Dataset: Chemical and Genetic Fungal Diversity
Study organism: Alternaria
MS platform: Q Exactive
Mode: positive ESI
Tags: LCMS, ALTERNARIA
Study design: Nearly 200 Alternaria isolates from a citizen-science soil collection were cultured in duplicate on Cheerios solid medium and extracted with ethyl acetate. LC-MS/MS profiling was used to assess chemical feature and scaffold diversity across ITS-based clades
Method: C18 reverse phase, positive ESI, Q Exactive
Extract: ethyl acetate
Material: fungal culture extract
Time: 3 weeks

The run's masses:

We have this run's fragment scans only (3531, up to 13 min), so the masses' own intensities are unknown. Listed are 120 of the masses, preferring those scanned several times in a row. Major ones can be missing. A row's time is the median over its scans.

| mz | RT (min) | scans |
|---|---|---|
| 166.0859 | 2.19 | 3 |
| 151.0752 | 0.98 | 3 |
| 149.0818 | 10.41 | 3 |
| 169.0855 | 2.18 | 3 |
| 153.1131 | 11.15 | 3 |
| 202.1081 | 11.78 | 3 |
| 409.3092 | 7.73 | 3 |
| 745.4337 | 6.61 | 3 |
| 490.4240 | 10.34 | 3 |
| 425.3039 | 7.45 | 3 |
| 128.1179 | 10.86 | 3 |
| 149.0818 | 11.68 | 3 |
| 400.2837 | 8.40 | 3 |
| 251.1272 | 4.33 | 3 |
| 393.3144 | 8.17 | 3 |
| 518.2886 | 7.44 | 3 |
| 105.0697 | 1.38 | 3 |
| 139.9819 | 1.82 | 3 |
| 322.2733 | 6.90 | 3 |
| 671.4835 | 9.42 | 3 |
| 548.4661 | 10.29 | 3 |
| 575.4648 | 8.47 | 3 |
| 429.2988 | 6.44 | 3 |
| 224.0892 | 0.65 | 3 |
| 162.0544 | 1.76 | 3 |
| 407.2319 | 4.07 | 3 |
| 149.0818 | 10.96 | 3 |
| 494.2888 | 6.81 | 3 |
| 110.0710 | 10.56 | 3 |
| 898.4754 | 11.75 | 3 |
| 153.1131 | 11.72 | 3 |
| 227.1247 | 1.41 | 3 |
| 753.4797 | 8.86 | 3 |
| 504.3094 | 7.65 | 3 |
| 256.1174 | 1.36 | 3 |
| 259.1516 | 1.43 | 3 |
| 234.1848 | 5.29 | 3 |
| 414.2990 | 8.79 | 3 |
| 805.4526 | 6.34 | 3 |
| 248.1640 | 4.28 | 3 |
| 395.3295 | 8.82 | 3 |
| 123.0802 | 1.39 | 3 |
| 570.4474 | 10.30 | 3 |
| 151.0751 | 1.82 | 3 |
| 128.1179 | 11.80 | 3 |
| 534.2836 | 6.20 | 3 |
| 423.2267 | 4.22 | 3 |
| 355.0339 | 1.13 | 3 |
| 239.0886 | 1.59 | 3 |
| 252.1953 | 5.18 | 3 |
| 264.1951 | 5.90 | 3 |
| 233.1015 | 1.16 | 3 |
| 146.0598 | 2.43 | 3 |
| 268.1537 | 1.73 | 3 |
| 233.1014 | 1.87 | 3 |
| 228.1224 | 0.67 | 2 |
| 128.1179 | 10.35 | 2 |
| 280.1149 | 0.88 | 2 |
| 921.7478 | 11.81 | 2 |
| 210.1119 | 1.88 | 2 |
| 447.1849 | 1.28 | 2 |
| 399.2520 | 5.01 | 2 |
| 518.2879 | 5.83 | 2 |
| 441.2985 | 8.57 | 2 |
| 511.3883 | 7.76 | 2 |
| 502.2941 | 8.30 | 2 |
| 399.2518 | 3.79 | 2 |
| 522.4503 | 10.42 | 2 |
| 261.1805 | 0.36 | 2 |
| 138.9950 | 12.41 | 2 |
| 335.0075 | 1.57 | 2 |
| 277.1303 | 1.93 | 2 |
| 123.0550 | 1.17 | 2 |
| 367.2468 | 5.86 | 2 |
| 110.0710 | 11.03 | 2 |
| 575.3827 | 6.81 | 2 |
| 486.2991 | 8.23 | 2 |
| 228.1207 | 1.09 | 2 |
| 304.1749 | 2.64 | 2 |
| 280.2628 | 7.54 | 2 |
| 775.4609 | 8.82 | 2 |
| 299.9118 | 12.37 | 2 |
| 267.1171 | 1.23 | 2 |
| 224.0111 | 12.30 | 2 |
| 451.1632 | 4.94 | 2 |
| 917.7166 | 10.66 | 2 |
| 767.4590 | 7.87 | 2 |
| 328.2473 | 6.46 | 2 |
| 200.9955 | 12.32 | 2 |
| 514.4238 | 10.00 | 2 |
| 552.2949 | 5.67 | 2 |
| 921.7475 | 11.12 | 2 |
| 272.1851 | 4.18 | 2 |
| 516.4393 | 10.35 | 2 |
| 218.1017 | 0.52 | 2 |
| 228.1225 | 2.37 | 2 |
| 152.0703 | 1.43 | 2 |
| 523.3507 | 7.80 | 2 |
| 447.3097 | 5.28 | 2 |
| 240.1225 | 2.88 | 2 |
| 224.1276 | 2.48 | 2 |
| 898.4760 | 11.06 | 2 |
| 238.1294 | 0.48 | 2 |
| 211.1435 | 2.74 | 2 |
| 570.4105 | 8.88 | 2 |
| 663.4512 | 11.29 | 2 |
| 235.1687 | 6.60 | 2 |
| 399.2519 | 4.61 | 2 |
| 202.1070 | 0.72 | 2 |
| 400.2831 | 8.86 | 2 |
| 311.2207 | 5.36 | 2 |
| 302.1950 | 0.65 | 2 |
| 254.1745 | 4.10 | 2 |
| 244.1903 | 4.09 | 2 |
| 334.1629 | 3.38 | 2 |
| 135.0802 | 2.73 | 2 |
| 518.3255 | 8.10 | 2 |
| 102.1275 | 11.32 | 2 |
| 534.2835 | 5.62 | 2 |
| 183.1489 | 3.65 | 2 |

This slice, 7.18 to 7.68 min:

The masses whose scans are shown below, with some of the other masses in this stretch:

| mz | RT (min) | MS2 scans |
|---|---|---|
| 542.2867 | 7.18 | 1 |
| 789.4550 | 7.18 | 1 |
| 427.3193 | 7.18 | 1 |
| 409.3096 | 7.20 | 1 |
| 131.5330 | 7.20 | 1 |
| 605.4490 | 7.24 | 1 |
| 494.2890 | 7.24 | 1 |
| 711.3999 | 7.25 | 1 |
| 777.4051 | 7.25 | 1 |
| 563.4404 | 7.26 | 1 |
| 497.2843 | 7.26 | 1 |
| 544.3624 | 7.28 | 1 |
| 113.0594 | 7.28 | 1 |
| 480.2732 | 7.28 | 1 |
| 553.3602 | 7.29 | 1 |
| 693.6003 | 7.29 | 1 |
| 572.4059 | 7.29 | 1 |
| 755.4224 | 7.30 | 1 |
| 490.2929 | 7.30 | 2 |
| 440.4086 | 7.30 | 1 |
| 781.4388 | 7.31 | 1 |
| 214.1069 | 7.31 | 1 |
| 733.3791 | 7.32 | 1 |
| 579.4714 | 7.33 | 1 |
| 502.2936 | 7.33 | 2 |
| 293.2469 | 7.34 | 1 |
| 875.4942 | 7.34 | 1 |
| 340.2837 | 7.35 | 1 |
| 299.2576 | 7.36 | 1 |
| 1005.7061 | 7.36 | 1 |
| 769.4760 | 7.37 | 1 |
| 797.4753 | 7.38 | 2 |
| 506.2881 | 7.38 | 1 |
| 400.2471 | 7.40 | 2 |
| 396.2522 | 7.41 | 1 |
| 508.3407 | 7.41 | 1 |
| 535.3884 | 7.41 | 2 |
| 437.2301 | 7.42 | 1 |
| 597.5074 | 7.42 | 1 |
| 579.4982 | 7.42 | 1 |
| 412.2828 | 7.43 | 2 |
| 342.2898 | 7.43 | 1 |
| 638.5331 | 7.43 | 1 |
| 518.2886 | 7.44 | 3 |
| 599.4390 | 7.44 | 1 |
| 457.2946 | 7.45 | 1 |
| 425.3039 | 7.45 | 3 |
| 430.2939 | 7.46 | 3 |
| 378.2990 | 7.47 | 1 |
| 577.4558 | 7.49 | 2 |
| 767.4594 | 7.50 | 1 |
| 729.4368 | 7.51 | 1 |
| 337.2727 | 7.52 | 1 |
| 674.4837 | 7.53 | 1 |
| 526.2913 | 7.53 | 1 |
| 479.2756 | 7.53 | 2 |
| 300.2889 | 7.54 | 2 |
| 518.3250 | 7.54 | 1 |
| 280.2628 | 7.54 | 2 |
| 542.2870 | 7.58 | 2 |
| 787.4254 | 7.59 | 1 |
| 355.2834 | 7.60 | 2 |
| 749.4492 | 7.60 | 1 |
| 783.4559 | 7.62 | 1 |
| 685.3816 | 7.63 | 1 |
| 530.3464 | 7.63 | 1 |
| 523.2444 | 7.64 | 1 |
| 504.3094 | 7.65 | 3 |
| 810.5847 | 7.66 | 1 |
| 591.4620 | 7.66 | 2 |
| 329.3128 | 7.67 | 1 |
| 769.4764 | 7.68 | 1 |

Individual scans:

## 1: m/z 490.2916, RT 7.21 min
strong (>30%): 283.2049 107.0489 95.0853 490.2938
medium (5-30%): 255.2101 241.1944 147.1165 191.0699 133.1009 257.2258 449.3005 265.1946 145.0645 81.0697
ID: Ion formula C31H40NO4+; adduct and structure open.
Annotated peaks: 490.2938 precursor; 283.2049 C20H27O+; 265.1946 C20H25+; 257.2258 C19H29+; 255.2101 C19H27+; 241.1944 C18H25+; 191.0699 C11H11O3+; 147.1165 C11H15+; 145.0645 C10H9O+; 133.1009 C10H13+; 107.0489 C7H7O+; 95.0853 C7H11+; 81.0697 C6H9+

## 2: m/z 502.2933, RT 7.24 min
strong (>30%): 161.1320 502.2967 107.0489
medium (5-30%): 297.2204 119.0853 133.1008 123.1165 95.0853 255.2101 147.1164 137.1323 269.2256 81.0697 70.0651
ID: Ion formula C32H40NO4+; adduct and structure open. Possibly formed in the source.
Annotated peaks: 502.2967 precursor; 297.2204 C21H29O+; 269.2256 C20H29+; 255.2101 C19H27+; 161.1320 C12H17+; 147.1164 C11H15+; 137.1323 C10H17+; 133.1008 C10H13+; 123.1165 C9H15+; 119.0853 C9H11+; 107.0489 C7H7O+; 95.0853 C7H11+; 81.0697 C6H9+; 70.0651 C4H8N+

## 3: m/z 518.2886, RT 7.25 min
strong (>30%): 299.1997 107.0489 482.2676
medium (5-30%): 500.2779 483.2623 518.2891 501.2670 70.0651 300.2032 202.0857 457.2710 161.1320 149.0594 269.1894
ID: Ion formula C32H40NO5+; adduct and structure open.
Annotated peaks: 518.2891 precursor; 500.2779 C32H38NO4+; 482.2676 C32H36NO3+; 457.2710 C31H37O3+; 299.1997 C20H27O2+; 269.1894 C19H25O+; 202.0857 C12H12NO2+; 161.1320 C12H17+; 149.0594 C9H9O2+; 107.0489 C7H7O+; 70.0651 C4H8N+

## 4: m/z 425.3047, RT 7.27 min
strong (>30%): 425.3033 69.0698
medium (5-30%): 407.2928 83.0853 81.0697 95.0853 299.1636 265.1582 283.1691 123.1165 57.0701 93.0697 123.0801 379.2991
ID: Ion formula C28H41O3+; adduct and structure open. Likely class: Steroids and steroid derivatives.
Annotated peaks: 425.3033 precursor; 407.2928 C28H39O2+; 379.2991 C27H39O+; 299.1636 C19H23O3+; 283.1691 C19H23O2+; 265.1582 C19H21O+; 123.1165 C9H15+; 123.0801 C8H11O+; 95.0853 C7H11+; 93.0697 C7H9+; 83.0853 C6H11+; 81.0697 C6H9+; 69.0698 C5H9+; 57.0701 C4H9+

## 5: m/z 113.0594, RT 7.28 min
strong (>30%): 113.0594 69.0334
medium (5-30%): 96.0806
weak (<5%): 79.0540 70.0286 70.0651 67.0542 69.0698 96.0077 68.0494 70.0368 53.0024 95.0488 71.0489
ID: Ion formula C6H9O2+; adduct and structure open. Possibly formed in the source.
Annotated peaks: 113.0594 precursor; 69.0698 C5H9+; 69.0334 C4H5O+; 67.0542 C5H7+

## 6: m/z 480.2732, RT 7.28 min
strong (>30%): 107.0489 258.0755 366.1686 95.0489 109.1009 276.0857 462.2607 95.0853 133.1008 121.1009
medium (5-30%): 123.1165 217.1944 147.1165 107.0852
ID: Tentative composition C29H38NO5+.
Annotated peaks: 366.1686 C22H24NO4+; 276.0857 C14H14NO5+; 258.0755 C14H12NO4+; 217.1944 C16H25+; 147.1165 C11H15+; 133.1008 C10H13+; 123.1165 C9H15+; 121.1009 C9H13+; 109.1009 C8H13+; 107.0852 C8H11+; 107.0489 C7H7O+; 95.0853 C7H11+; 95.0489 C6H7O+

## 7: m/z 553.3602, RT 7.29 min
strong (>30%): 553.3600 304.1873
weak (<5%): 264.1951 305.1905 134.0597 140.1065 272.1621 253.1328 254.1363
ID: Small ions: 140.1065 C8H14NO+. Ranked ion formulas (unconfirmed): C26H54N2O8P+, score 0.21.

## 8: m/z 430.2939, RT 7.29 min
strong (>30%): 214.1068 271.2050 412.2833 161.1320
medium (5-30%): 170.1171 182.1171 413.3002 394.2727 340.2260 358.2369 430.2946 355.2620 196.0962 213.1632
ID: C26H39NO4, [M+H]+: CCC(C)c1c(O)c(C(=O)C2C3C(C)CC(C)CC3C=CC2C2(C)OC2C)c(O)n1C or an isomer (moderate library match).
Annotated peaks: 430.2946 precursor; 412.2833 C26H38NO3+; 394.2727 C26H36NO2+; 358.2369 C22H32NO3+; 340.2260 C22H30NO2+; 214.1068 C10H16NO4+; 213.1632 C16H21+; 196.0962 C10H14NO3+; 182.1171 C10H16NO2+; 170.1171 C9H16NO2+; 161.1320 C12H17+

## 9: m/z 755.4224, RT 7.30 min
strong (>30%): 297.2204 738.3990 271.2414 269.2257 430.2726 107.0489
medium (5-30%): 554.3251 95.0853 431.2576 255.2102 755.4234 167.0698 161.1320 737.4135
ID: Precursor loses H2O to 737.4135. Small ions: 161.1320 C12H17+, 107.0489 C7H7O+, 95.0853 C7H11+. Ranked ion formulas (unconfirmed): C45H59N2O8+, score 0.17.

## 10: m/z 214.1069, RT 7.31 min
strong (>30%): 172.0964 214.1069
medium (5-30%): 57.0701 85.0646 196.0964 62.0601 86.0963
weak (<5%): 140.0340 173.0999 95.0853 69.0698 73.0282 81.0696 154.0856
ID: Ion formula C10H16NO4+; adduct and structure open. Possibly formed in the source.
Annotated peaks: 214.1069 precursor; 196.0964 C10H14NO3+; 172.0964 C8H14NO3+; 140.0340 C6H6NO3+; 86.0963 C5H12N+; 85.0646 C5H9O+; 62.0601 C2H8NO+; 57.0701 C4H9+

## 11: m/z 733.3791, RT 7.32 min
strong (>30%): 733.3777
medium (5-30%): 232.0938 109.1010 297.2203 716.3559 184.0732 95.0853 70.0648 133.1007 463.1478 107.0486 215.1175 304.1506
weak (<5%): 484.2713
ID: Small ions: 133.1007 C10H13+, 109.1010 C8H13+, 107.0486 C7H7O+, 95.0853 C7H11+, 70.0648 C4H8N+. Often a marker: 70.0648 (proline immonium); isomers are possible. Ranked ion formulas (unconfirmed): C35H58N4NaO9S+, score 0.13.

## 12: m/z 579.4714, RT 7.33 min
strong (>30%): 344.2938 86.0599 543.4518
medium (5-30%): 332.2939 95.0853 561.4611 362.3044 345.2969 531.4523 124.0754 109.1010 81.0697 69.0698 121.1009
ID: Tentative composition C34H63N2O5+.
Annotated peaks: 561.4611 C34H61N2O4+; 543.4518 C34H59N2O3+; 531.4523 C33H59N2O3+; 362.3044 C23H40NO2+; 344.2938 C23H38NO+; 332.2939 C22H38NO+; 124.0754 C7H10NO+; 121.1009 C9H13+; 109.1010 C8H13+; 95.0853 C7H11+; 86.0599 C4H8NO+; 81.0697 C6H9+; 69.0698 C5H9+

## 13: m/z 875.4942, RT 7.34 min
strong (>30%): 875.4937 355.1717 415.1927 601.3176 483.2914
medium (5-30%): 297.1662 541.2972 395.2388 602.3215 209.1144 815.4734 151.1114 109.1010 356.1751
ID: Precursor loses C2H4O2 to 815.4734. Small ions: 151.1114 C10H15O+, 109.1010 C8H13+.

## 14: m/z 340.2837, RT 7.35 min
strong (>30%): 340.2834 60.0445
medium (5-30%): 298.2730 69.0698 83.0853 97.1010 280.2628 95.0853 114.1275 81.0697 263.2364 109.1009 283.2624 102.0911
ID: Ion C20H38NO3+, likely [M+H]+ of C20H37NO3; structure open.
Annotated peaks: 340.2834 precursor; 298.2730 C18H36NO2+; 283.2624 C18H35O2+; 280.2628 C18H34NO+; 263.2364 C18H31O+; 114.1275 C7H16N+; 109.1009 C8H13+; 102.0911 C5H12NO+; 97.1010 C7H13+; 95.0853 C7H11+; 83.0853 C6H11+; 81.0697 C6H9+; 69.0698 C5H9+; 60.0445 C2H6NO+

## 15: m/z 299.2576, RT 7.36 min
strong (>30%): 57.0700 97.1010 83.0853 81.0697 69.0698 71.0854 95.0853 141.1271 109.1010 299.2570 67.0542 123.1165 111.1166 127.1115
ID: Ion formula C18H35O3+; adduct and structure open. Likely class: Fatty Acyls.
Annotated peaks: 299.2570 precursor; 141.1271 C9H17O+; 127.1115 C8H15O+; 123.1165 C9H15+; 111.1166 C8H15+; 109.1010 C8H13+; 97.1010 C7H13+; 95.0853 C7H11+; 83.0853 C6H11+; 81.0697 C6H9+; 71.0854 C5H11+; 69.0698 C5H9+; 67.0542 C5H7+; 57.0700 C4H9+

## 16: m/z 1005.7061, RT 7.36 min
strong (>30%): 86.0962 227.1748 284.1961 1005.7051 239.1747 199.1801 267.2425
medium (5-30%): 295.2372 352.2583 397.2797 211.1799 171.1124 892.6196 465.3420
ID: Small ions: 171.1124 C8H15N2O2+, 86.0962 C5H12N+. Often a marker: 86.0962 (leucine or isoleucine immonium); isomers are possible.

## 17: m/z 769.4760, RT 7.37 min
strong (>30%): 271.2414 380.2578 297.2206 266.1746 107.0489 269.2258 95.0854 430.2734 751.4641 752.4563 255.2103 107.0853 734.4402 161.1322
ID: Precursor loses H2O to 751.4641, H2O + NH3 to 734.4402. Small ions: 161.1322 C12H17+, 107.0853 C8H11+, 107.0489 C7H7O+, 95.0854 C7H11+.

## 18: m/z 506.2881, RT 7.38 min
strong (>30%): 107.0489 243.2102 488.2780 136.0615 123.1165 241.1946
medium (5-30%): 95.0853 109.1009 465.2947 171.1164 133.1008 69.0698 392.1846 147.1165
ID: Tentative composition C31H40NO5+. Another ion of the same compound would help confirm this.
Annotated peaks: 488.2780 C31H38NO4+; 392.1846 C24H26NO4+; 243.2102 C18H27+; 241.1946 C18H25+; 171.1164 C13H15+; 147.1165 C11H15+; 133.1008 C10H13+; 123.1165 C9H15+; 109.1009 C8H13+; 107.0489 C7H7O+; 95.0853 C7H11+; 69.0698 C5H9+

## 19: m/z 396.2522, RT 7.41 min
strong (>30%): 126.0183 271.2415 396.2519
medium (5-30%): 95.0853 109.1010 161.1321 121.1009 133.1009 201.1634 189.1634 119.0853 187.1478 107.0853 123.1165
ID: Ion formula C25H34NO3+; adduct and structure open.
Annotated peaks: 396.2519 precursor; 271.2415 C20H31+; 201.1634 C15H21+; 189.1634 C14H21+; 187.1478 C14H19+; 161.1321 C12H17+; 133.1009 C10H13+; 126.0183 C5H4NO3+; 123.1165 C9H15+; 121.1009 C9H13+; 119.0853 C9H11+; 109.1010 C8H13+; 107.0853 C8H11+; 95.0853 C7H11+

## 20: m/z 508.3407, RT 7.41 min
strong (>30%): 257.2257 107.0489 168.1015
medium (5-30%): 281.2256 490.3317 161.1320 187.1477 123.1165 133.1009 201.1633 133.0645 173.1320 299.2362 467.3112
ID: The ion is best explained as C32H46NO4+.
Annotated peaks: 490.3317 C32H44NO3+; 299.2362 C21H31O+; 281.2256 C21H29+; 257.2257 C19H29+; 201.1633 C15H21+; 187.1477 C14H19+; 173.1320 C13H17+; 168.1015 C9H14NO2+; 161.1320 C12H17+; 133.1009 C10H13+; 133.0645 C9H9O+; 123.1165 C9H15+; 107.0489 C7H7O+

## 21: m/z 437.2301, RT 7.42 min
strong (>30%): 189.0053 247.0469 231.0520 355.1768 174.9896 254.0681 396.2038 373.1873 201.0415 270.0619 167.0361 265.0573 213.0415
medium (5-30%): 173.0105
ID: Not annotated.

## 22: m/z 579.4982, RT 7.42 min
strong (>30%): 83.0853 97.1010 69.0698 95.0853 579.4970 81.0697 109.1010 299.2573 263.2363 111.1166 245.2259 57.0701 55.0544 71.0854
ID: Ion formula C36H67O5+; adduct and structure open. Another ion of the same compound would help confirm this.
Annotated peaks: 579.4970 precursor; 299.2573 C18H35O3+; 263.2363 C18H31O+; 245.2259 C18H29+; 111.1166 C8H15+; 109.1010 C8H13+; 97.1010 C7H13+; 95.0853 C7H11+; 83.0853 C6H11+; 81.0697 C6H9+; 71.0854 C5H11+; 69.0698 C5H9+; 57.0701 C4H9+; 55.0544 C4H7+

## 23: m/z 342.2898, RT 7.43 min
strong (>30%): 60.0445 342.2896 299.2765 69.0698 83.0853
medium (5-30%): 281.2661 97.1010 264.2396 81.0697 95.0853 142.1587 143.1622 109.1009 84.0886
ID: Small ions: 142.1587 C9H20N+, 109.1009 C8H13+, 97.1010 C7H13+, 95.0853 C7H11+, 83.0853 C6H11+, 81.0697 C6H9+, 69.0698 C5H9+, 60.0445 C2H6NO+.

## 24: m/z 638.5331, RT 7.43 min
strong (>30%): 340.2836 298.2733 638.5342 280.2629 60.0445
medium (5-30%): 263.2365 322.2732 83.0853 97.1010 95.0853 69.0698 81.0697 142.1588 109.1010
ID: Ion formula C38H72NO6+; adduct and structure open. Another ion of the same compound would help confirm this.
Annotated peaks: 638.5342 precursor; 340.2836 C20H38NO3+; 322.2732 C20H36NO2+; 298.2733 C18H36NO2+; 280.2629 C18H34NO+; 263.2365 C18H31O+; 142.1588 C9H20N+; 109.1010 C8H13+; 97.1010 C7H13+; 95.0853 C7H11+; 83.0853 C6H11+; 81.0697 C6H9+; 69.0698 C5H9+; 60.0445 C2H6NO+

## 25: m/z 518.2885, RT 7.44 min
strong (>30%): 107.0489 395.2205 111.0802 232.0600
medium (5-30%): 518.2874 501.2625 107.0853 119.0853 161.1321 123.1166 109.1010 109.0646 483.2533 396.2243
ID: Ion formula C32H40NO5+; adduct and structure open.
Annotated peaks: 518.2874 precursor; 501.2625 C32H37O5+; 483.2533 C32H35O4+; 395.2205 C25H31O4+; 232.0600 C12H10NO4+; 161.1321 C12H17+; 123.1166 C9H15+; 119.0853 C9H11+; 111.0802 C7H11O+; 109.1010 C8H13+; 109.0646 C7H9O+; 107.0853 C8H11+; 107.0489 C7H7O+

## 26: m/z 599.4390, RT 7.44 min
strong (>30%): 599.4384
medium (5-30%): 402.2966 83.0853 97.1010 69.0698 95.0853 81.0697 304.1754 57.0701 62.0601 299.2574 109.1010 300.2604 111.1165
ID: Tentative composition C34H60N2NaO5+. Another ion of the same compound would help confirm this.
Annotated peaks: 599.4384 precursor; 402.2966 C23H41NNaO3+; 304.1754 C15H25N2NaO3+•; 299.2574 C18H35O3+; 111.1165 C8H15+; 109.1010 C8H13+; 97.1010 C7H13+; 95.0853 C7H11+; 83.0853 C6H11+; 81.0697 C6H9+; 69.0698 C5H9+; 62.0601 C2H8NO+; 57.0701 C4H9+

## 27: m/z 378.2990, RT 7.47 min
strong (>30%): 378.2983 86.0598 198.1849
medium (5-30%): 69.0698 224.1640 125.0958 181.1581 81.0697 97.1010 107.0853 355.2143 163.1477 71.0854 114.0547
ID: Ion formula C23H40NO3+; adduct and structure open.
Annotated peaks: 378.2983 precursor; 224.1640 C13H22NO2+; 198.1849 C12H24NO+; 181.1581 C12H21O+; 163.1477 C12H19+; 125.0958 C8H13O+; 114.0547 C5H8NO2+; 107.0853 C8H11+; 97.1010 C7H13+; 86.0598 C4H8NO+; 81.0697 C6H9+; 71.0854 C5H11+; 69.0698 C5H9+

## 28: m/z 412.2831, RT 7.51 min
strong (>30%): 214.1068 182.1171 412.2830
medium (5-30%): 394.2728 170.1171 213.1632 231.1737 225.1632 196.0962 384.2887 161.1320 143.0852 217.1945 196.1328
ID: Ion formula C26H38NO3+; adduct and structure open. Likely class: Prenol lipids.
Annotated peaks: 412.2830 precursor; 394.2728 C26H36NO2+; 384.2887 C25H38NO2+; 231.1737 C16H23O+; 225.1632 C17H21+; 217.1945 C16H25+; 213.1632 C16H21+; 196.1328 C11H18NO2+; 196.0962 C10H14NO3+; 182.1171 C10H16NO2+; 170.1171 C9H16NO2+; 161.1320 C12H17+; 143.0852 C11H11+

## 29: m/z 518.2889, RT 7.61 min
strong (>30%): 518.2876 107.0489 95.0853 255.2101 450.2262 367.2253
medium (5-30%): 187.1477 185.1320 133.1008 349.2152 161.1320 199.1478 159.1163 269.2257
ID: Ion formula C32H40NO5+; adduct and structure open.
Annotated peaks: 518.2876 precursor; 450.2262 C27H32NO5+; 367.2253 C24H31O3+; 349.2152 C24H29O2+; 269.2257 C20H29+; 255.2101 C19H27+; 199.1478 C15H19+; 187.1477 C14H19+; 185.1320 C14H17+; 161.1320 C12H17+; 159.1163 C12H15+; 133.1008 C10H13+; 107.0489 C7H7O+; 95.0853 C7H11+

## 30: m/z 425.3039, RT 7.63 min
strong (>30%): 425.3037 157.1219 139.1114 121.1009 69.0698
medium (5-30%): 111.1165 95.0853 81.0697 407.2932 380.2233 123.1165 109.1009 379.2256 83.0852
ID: Ion formula C28H41O3+; adduct and structure open.
Annotated peaks: 425.3037 precursor; 407.2932 C28H39O2+; 157.1219 C9H17O2+; 139.1114 C9H15O+; 123.1165 C9H15+; 121.1009 C9H13+; 111.1165 C8H15+; 109.1009 C8H13+; 95.0853 C7H11+; 83.0852 C6H11+; 81.0697 C6H9+; 69.0698 C5H9+

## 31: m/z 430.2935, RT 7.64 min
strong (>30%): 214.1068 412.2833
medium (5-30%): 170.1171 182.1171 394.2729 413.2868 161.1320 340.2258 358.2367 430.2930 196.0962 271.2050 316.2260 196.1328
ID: C26H39NO4, [M+H]+, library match (level 2). SMILES CCC(C)c1c(O)c(C(=O)C2C3C(C)CC(C)CC3C=CC2C2(C)OC2C)c(O)n1C.
Annotated peaks: 430.2930 precursor; 412.2833 C26H38NO3+; 394.2729 C26H36NO2+; 358.2367 C22H32NO3+ (piece *C1C=CC2CC(C)CC(C)C2C1C(=O)c1c(O)c(C(C)CC)n(C)c1O); 340.2258 C22H30NO2+; 316.2260 C20H30NO2+; 214.1068 C10H16NO4+; 196.1328 C11H18NO2+; 196.0962 C10H14NO3+ (piece *C(=O)c1c(O)c(C(C)CC)n(C)c1O); 182.1171 C10H16NO2+; 170.1171 C9H16NO2+ (piece *c1c(O)c(C(C)CC)n(C)c1O); 161.1320 C12H17+

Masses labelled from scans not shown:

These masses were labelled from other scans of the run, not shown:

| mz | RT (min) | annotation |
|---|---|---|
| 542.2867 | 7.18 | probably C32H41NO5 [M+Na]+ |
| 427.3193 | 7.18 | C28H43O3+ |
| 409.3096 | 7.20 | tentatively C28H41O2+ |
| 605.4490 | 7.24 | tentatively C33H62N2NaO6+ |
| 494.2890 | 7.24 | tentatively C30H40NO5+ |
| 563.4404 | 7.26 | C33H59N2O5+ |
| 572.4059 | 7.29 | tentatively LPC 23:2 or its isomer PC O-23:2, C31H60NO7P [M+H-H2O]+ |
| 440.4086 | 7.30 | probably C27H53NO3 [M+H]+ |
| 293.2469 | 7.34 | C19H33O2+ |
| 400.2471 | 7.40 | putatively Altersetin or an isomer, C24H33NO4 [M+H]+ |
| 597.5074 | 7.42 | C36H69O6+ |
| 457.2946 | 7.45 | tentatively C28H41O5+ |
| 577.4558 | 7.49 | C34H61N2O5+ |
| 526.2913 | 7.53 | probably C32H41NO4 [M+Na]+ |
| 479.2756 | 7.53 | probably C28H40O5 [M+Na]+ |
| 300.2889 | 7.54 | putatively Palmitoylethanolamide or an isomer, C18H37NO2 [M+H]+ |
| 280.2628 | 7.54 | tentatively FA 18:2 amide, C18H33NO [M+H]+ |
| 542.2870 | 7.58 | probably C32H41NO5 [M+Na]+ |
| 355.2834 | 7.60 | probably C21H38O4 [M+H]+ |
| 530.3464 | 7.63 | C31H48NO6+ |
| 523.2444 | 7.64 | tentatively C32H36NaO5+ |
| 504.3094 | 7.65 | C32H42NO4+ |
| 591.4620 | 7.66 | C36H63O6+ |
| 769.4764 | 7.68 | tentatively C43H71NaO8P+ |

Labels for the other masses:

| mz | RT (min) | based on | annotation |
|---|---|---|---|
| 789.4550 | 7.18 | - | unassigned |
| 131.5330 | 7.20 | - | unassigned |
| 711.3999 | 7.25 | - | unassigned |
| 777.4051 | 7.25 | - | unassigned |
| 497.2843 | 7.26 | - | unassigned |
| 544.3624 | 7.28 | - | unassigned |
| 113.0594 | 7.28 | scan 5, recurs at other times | C6H9O2+ (perhaps background, or a peak's tail) |
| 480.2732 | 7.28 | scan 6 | tentatively C29H38NO5+ |
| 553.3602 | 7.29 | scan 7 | unassigned |
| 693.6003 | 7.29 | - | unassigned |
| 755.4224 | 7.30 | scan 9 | unassigned |
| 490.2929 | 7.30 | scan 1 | C31H40NO4+ |
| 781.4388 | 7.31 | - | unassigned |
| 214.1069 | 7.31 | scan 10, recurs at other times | C10H16NO4+ (perhaps background, or a peak's tail) |
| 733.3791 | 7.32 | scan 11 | unassigned |
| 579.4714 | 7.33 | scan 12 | tentatively C34H63N2O5+ |
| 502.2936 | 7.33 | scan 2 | C32H40NO4+ |
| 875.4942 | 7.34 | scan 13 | unassigned |
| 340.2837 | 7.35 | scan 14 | probably C20H37NO3 [M+H]+ |
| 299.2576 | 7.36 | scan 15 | C18H35O3+ |
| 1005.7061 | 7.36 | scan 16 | unassigned |
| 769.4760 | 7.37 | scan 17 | unassigned |
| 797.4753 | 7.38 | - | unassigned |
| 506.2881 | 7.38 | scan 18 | tentatively C31H40NO5+ |
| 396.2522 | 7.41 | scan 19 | C25H34NO3+ |
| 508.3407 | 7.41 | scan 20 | C32H46NO4+ |
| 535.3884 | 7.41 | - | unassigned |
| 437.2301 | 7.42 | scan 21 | unassigned |
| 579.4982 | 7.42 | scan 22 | probably C36H67O5+ |
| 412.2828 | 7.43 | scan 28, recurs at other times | C26H38NO3+ (perhaps background, or a peak's tail) |
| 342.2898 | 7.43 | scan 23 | unassigned |
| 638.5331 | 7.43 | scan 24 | probably C38H72NO6+ |
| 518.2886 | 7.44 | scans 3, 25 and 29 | C32H40NO5+ |
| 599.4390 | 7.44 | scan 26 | tentatively C34H60N2NaO5+ |
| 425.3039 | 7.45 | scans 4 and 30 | C28H41O3+ |
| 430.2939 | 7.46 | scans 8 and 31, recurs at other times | putatively CCC(C)c1c(O)c(C(=O)C2C3C(C)CC(C)CC3C=CC2C2(C)OC2C)c(O)n1C, C26H39NO4 [M+H]+ (perhaps background, or a peak's tail) |
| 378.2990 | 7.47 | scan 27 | C23H40NO3+ |
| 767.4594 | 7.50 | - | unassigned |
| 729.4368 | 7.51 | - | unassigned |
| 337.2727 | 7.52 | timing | probably [M+H-H2O]+ of the molecule that gives 355.2834 (C21H38O4) |
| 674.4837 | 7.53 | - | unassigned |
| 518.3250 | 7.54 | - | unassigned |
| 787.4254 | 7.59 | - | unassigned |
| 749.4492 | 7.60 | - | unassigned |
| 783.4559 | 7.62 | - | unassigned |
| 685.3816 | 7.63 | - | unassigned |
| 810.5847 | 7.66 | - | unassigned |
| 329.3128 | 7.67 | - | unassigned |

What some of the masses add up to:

- At 7.60 min, 2 masses probably come from one molecule, C21H38O4: 355.2834 [M+H]+ and 337.2727 [M+H-H2O]+.